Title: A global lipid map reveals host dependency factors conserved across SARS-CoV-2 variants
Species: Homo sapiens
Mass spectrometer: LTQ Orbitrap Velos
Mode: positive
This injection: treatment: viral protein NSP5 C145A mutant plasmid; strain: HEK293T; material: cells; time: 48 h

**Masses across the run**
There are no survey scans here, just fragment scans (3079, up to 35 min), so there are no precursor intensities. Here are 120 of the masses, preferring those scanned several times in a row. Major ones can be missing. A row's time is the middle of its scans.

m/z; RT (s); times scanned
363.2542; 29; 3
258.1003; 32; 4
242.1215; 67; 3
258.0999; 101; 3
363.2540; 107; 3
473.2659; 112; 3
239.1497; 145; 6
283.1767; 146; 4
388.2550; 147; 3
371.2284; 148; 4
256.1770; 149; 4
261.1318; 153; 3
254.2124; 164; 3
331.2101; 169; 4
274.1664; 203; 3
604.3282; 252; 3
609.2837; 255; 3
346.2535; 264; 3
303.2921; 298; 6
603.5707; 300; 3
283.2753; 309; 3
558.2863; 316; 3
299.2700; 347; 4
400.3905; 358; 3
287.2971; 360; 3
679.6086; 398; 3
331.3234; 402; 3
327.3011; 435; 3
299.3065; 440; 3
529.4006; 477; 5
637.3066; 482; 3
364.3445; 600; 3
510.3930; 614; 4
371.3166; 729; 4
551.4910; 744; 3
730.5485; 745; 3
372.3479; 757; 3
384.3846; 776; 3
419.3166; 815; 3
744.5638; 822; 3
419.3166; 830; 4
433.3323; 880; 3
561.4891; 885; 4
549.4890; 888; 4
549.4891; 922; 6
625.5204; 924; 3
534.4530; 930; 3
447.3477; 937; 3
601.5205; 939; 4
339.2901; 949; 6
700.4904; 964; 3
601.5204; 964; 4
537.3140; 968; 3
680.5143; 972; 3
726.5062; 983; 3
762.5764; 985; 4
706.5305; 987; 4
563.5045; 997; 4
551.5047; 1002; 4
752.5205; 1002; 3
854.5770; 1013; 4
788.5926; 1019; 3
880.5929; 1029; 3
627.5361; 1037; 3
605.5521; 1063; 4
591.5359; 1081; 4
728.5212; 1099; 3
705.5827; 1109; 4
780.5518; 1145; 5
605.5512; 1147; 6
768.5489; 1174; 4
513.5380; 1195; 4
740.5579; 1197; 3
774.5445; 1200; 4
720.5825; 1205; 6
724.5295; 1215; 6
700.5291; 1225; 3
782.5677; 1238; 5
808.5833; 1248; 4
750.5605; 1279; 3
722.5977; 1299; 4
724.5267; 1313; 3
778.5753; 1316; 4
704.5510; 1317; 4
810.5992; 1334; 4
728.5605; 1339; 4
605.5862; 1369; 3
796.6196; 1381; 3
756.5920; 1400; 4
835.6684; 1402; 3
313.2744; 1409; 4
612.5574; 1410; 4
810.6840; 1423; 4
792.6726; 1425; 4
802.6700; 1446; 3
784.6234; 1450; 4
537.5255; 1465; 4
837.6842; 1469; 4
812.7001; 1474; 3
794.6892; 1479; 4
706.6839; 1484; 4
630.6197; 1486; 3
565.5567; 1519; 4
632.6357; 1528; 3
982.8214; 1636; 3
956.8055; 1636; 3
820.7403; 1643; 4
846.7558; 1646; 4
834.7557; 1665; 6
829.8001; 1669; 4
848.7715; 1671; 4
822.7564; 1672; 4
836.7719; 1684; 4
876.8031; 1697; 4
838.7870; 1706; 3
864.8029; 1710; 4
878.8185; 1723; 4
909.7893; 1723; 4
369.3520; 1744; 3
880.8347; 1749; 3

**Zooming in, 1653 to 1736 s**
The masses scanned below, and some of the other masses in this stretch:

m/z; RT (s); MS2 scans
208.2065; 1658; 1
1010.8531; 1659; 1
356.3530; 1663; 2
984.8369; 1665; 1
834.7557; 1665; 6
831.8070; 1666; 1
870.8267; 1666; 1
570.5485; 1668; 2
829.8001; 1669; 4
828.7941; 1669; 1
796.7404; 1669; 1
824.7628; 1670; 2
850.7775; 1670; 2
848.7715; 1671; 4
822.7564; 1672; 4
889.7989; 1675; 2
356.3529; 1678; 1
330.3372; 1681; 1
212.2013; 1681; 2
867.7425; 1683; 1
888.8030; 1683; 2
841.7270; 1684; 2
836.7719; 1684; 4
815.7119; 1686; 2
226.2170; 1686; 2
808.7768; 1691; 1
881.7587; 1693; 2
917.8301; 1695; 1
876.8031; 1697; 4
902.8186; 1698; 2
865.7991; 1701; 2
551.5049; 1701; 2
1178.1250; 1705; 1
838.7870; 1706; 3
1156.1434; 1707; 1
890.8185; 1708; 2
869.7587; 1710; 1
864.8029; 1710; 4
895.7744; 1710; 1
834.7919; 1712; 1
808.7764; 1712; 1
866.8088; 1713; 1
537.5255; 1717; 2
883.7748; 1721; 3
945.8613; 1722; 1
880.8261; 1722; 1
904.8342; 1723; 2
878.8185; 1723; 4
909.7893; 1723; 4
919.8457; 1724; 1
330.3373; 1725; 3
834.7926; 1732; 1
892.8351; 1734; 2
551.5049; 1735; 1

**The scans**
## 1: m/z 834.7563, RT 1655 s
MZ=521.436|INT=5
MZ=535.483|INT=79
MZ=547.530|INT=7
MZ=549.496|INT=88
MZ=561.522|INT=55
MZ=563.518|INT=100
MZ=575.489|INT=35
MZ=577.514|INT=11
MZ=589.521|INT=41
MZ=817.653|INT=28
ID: Ion formula probably C52H100NO6+.

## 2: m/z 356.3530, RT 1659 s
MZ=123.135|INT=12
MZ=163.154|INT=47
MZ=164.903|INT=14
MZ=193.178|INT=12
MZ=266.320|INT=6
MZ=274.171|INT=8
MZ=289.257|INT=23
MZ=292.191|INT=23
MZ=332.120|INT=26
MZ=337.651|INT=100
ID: Ion formula probably C22H46NO2+.

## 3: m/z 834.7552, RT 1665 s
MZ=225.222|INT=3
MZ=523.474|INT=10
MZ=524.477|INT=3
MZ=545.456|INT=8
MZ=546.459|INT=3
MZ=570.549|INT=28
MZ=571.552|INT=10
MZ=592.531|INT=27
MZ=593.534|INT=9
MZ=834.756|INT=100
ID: Ion formula probably C52H100NO6+. A better scan would help confirm this.
Fragment ions:
834.756 = C52H100NO6+ (precursor)
592.531 = C37H70NO4+
570.549 = C35H72NO4+
523.474 = C33H63O4+
225.222 = C15H29O+

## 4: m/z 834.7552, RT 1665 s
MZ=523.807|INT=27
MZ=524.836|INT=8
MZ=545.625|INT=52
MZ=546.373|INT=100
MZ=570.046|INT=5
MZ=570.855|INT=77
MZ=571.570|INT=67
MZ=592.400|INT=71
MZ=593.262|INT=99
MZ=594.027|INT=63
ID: Ion formula probably C52H100NO6+. Some main peaks are unassigned, so the spectrum may be mixed.

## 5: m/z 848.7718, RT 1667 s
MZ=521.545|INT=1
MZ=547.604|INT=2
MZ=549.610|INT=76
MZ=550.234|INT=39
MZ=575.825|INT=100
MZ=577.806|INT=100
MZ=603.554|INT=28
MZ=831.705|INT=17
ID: Ion formula probably C53H102NO6+. Some main peaks are unassigned, so the spectrum may be mixed.

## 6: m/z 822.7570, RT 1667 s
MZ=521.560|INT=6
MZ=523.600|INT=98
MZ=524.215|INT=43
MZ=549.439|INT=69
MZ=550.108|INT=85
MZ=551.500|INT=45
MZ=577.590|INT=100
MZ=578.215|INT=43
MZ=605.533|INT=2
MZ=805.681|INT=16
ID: Ion formula probably C51H100NO6+. Some main peaks are unassigned, so the spectrum may be mixed.

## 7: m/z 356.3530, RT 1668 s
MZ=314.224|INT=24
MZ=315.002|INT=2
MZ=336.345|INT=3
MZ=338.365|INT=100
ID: Composition C22H46NO2+; not identified further. Some main peaks are unassigned, so the spectrum may be mixed.

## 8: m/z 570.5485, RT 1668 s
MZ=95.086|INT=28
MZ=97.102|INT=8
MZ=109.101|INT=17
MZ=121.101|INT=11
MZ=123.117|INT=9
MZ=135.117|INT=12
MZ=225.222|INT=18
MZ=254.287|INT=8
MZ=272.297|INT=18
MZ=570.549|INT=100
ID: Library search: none. No confident formula. Small ions: 135.117 C10H15+, 123.117 C9H15+, 121.101 C9H13+, 109.101 C8H13+, 97.102 C7H13+, 95.086 C7H11+.

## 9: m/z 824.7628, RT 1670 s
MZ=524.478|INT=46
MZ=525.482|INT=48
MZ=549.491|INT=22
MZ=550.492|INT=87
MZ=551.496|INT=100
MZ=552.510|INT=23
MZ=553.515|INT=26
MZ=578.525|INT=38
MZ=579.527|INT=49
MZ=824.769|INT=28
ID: Ion formula probably C51H100NO6+. The selected precursor is its M+2 isotope peak.

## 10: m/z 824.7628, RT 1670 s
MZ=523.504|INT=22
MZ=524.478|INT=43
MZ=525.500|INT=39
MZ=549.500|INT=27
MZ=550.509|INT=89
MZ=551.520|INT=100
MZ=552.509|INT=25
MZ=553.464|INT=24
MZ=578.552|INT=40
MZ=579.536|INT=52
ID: Ion formula probably C51H100NO6+. The selected precursor is its M+2 isotope peak.

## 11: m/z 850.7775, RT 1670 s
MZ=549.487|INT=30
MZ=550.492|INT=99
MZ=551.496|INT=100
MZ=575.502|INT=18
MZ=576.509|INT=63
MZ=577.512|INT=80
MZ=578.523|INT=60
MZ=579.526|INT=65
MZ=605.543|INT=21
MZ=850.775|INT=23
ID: Composition C53H102NO6+; not identified further. The selected precursor is its M+2 isotope peak.

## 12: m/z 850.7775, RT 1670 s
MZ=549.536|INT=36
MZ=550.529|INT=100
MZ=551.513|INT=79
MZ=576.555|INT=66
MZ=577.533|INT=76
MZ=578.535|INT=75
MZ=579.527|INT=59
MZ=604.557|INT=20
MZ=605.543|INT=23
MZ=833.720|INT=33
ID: Composition C53H102NO6+; not identified further. The selected precursor is its M+2 isotope peak.

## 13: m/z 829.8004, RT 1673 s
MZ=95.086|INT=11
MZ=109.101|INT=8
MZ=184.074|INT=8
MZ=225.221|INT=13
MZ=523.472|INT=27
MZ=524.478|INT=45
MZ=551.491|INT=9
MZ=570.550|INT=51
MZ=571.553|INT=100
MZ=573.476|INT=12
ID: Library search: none. No confident formula. Small ions: 109.101 C8H13+, 95.086 C7H11+.

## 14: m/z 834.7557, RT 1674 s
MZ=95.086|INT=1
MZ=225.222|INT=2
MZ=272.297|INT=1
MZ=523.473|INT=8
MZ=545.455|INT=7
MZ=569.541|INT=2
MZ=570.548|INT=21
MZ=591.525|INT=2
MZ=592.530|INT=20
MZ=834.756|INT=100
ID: Ion formula probably C52H100NO6+. Class: Glycerolipids. A better scan would help confirm this.
Fragment ions:
834.756 = C52H100NO6+ (precursor)
592.530 = C37H70NO4+
570.548 = C35H72NO4+
523.473 = C33H63O4+
225.222 = C15H29O+
95.086 = C7H11+

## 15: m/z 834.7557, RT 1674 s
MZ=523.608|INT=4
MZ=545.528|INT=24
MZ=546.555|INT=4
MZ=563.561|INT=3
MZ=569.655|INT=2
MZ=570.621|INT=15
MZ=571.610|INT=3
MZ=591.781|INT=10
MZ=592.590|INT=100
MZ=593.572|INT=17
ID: Ion formula probably C52H100NO6+. A better scan would help confirm this.

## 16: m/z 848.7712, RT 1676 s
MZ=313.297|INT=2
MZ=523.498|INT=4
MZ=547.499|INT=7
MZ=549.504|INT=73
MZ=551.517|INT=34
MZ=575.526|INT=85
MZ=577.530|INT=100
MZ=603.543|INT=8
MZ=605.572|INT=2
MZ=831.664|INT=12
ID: Composition C53H102NO6+; not identified further. A better scan would help confirm this.

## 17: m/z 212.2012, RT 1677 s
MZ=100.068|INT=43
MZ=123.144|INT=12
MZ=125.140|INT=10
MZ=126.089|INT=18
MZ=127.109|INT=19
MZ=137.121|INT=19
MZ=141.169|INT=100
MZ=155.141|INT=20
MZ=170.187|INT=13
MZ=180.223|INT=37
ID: Likely formula C13H25NO ([M+H]+, ion C13H26NO+). Some main peaks are unassigned, so the spectrum may be mixed.

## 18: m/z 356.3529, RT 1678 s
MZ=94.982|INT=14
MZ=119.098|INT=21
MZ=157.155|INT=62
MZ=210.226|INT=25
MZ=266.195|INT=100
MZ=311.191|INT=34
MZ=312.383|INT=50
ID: Composition C22H46NO2+; not identified further.

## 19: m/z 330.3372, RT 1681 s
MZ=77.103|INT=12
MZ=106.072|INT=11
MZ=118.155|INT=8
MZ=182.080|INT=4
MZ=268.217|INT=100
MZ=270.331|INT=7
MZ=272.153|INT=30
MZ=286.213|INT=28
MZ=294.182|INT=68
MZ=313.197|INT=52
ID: Ion formula probably C20H44NO2+. Some main peaks are unassigned, so the spectrum may be mixed.

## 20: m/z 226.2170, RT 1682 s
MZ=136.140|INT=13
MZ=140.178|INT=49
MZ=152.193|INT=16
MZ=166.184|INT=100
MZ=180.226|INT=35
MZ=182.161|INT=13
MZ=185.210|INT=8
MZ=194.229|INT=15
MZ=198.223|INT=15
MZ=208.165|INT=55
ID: Composition C14H28NO+; not identified further. A better scan would help confirm this. Some main peaks are unassigned, so the spectrum may be mixed.

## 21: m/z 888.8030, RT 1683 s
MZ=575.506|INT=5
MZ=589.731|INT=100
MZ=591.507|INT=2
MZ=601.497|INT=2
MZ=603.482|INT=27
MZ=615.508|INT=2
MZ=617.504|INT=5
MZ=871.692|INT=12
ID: Ion formula probably C56H106NO6+.

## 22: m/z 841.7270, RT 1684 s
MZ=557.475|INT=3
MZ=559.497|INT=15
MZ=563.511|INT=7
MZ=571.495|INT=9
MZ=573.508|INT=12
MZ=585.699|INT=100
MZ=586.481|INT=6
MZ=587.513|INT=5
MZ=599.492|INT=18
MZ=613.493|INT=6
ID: Composition C52H98NaO6+; not identified further. A better scan would help confirm this.

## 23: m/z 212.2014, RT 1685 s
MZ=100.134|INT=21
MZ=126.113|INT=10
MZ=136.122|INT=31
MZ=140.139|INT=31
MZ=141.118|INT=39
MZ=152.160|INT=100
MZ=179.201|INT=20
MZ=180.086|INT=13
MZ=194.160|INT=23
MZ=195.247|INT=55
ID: Ion formula probably C13H26NO+. A better scan would help confirm this. Some main peaks are unassigned, so the spectrum may be mixed.

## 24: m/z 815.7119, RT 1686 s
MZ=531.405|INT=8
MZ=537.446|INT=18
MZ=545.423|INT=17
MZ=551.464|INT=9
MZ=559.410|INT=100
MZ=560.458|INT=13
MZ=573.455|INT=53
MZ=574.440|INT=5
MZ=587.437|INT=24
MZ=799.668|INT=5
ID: Composition C50H96NaO6+; not identified further. A better scan would help confirm this. Some main peaks are unassigned, so the spectrum may be mixed.

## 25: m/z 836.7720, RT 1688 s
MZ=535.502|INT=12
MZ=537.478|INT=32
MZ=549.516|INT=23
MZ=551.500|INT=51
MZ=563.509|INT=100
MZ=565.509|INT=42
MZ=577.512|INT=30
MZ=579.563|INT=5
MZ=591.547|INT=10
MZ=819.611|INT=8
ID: Composition C52H102NO6+; not identified further.

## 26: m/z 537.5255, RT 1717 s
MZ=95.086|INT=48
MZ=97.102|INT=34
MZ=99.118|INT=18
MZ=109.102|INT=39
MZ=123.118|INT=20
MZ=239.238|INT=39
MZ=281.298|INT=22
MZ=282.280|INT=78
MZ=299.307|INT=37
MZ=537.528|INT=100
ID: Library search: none. No confident formula. Small ions: 109.102 C8H13+, 99.118 C7H15+, 97.102 C7H13+, 95.086 C7H11+.

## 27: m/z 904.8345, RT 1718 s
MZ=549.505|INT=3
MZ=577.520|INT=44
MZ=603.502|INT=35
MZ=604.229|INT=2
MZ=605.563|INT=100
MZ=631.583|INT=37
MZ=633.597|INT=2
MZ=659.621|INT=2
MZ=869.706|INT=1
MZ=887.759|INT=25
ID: Composition C57H110NO6+; not identified further.

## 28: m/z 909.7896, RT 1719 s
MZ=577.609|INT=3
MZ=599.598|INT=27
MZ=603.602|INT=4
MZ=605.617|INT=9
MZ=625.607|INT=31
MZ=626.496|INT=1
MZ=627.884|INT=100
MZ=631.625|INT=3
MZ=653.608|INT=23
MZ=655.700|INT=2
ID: Composition C57H106NaO6+; not identified further. A better scan would help confirm this.

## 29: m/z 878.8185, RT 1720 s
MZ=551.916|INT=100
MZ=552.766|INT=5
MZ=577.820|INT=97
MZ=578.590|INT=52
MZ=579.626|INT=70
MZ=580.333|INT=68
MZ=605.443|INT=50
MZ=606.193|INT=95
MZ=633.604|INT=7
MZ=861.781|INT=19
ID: Ion formula probably C55H108NO6+. Some main peaks are unassigned, so the spectrum may be mixed.

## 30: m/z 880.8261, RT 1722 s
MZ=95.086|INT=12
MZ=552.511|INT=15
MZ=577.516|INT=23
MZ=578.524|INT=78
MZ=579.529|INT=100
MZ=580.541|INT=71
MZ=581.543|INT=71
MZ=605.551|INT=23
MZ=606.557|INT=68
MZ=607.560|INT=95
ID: Composition C55H108NO6+; not identified further. The selected precursor is its M+2 isotope peak.

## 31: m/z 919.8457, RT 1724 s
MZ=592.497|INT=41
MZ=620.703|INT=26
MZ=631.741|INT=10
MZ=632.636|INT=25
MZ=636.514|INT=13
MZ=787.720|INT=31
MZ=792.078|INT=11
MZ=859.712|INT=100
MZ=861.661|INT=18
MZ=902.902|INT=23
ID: Ion formula probably C57H111N2O6+. Another ion of the same compound would help confirm this.

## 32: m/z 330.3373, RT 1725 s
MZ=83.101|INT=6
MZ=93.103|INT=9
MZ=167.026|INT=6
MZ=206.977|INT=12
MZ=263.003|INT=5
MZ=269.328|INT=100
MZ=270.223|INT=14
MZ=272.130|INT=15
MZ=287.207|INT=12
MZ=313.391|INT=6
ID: Ion formula probably C20H44NO2+.

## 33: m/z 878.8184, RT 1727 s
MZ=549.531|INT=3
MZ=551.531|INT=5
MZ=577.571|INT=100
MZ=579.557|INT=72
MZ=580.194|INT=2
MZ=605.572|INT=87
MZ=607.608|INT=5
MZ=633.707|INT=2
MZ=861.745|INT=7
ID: Ion formula probably C55H108NO6+. A better scan would help confirm this.

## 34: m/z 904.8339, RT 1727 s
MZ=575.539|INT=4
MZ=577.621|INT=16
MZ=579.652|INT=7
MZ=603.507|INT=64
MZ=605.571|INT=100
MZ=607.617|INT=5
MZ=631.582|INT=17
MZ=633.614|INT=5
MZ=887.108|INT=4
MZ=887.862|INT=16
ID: Ion formula probably C57H110NO6+.

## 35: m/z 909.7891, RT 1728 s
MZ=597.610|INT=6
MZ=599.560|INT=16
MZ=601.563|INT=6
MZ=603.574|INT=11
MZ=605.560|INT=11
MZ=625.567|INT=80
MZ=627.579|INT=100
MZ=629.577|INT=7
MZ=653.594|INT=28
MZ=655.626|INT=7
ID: Composition C57H106NaO6+; not identified further. A better scan would help confirm this. Some main peaks are unassigned, so the spectrum may be mixed.

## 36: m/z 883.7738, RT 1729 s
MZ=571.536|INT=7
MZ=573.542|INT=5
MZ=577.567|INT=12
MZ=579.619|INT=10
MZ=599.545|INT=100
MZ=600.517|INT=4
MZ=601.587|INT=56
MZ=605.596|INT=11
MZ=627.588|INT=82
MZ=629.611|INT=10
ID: Composition C55H104NaO6+; not identified further. A better scan would help confirm this.

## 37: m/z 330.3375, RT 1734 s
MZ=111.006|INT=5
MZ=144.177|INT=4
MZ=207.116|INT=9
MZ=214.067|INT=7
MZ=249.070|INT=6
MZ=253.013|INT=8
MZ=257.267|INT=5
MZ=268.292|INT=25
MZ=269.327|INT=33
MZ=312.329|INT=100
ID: Ion formula probably C20H44NO2+.

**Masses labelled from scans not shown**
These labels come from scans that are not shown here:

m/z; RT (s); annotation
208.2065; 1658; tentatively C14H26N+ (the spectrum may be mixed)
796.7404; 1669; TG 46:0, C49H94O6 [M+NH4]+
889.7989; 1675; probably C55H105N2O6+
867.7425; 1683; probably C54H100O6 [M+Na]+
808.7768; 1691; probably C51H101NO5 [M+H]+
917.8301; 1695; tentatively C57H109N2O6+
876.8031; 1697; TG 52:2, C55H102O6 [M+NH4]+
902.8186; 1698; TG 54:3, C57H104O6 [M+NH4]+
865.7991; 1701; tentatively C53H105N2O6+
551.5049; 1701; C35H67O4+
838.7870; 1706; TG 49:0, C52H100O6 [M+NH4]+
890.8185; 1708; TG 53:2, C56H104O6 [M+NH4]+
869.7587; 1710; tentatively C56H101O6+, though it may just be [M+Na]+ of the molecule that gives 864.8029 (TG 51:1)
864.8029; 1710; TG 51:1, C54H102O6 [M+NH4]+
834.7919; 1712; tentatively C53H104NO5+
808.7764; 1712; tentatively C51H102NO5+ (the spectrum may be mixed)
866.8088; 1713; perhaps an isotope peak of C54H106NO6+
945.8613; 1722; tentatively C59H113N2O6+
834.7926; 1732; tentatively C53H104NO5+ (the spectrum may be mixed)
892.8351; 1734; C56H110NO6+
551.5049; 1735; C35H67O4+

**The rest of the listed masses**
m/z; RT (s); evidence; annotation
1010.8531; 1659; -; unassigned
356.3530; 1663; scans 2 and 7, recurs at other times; tentatively C22H46NO2+ (perhaps background, or a peak's tail)
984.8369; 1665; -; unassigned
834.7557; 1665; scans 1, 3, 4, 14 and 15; tentatively C52H100NO6+
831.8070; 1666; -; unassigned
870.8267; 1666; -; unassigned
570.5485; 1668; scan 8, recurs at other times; unassigned (perhaps background, or a peak's tail)
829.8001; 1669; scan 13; unassigned
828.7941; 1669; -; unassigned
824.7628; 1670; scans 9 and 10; perhaps an isotope peak of C51H100NO6+
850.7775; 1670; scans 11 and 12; perhaps an isotope peak of C53H102NO6+
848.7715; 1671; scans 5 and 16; tentatively C53H102NO6+ (the spectrum may be mixed)
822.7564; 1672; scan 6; tentatively C51H100NO6+ (the spectrum may be mixed)
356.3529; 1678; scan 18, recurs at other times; probably C22H46NO2+ (perhaps background, or a peak's tail)
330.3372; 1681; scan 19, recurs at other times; tentatively C20H44NO2+ (the spectrum may be mixed) (perhaps background, or a peak's tail)
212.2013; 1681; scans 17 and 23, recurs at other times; probably C13H25NO [M+H]+ (the spectrum may be mixed) (perhaps background, or a peak's tail)
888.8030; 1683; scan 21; tentatively C56H106NO6+
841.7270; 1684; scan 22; probably C52H98NaO6+
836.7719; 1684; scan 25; probably C52H102NO6+
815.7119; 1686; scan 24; probably C50H96NaO6+ (the spectrum may be mixed)
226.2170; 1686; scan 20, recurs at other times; probably C14H28NO+ (the spectrum may be mixed) (perhaps background, or a peak's tail)
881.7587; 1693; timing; probably [M+Na]+ of the molecule that gives 876.8031 (TG 52:2)
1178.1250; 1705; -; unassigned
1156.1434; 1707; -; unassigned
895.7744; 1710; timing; probably [M+Na]+ of the molecule that gives 890.8185 (TG 53:2)
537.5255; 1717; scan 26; unassigned
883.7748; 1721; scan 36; probably C55H104NaO6+
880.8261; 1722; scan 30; perhaps an isotope peak of C55H108NO6+
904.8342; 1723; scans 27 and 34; probably C57H110NO6+
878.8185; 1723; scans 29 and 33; tentatively C55H108NO6+ (the spectrum may be mixed)
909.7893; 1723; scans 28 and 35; probably C57H106NaO6+
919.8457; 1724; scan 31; tentatively C57H111N2O6+
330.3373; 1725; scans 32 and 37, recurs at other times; tentatively C20H44NO2+ (perhaps background, or a peak's tail)

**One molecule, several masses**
- At 1697 s, 2 masses probably come from one molecule, TG 52:2 (C55H102O6): 876.8031 [M+NH4]+ and 881.7587 [M+Na]+.
- At 1708 s, 2 masses probably come from one molecule, TG 53:2 (C56H104O6): 890.8185 [M+NH4]+ and 895.7744 [M+Na]+.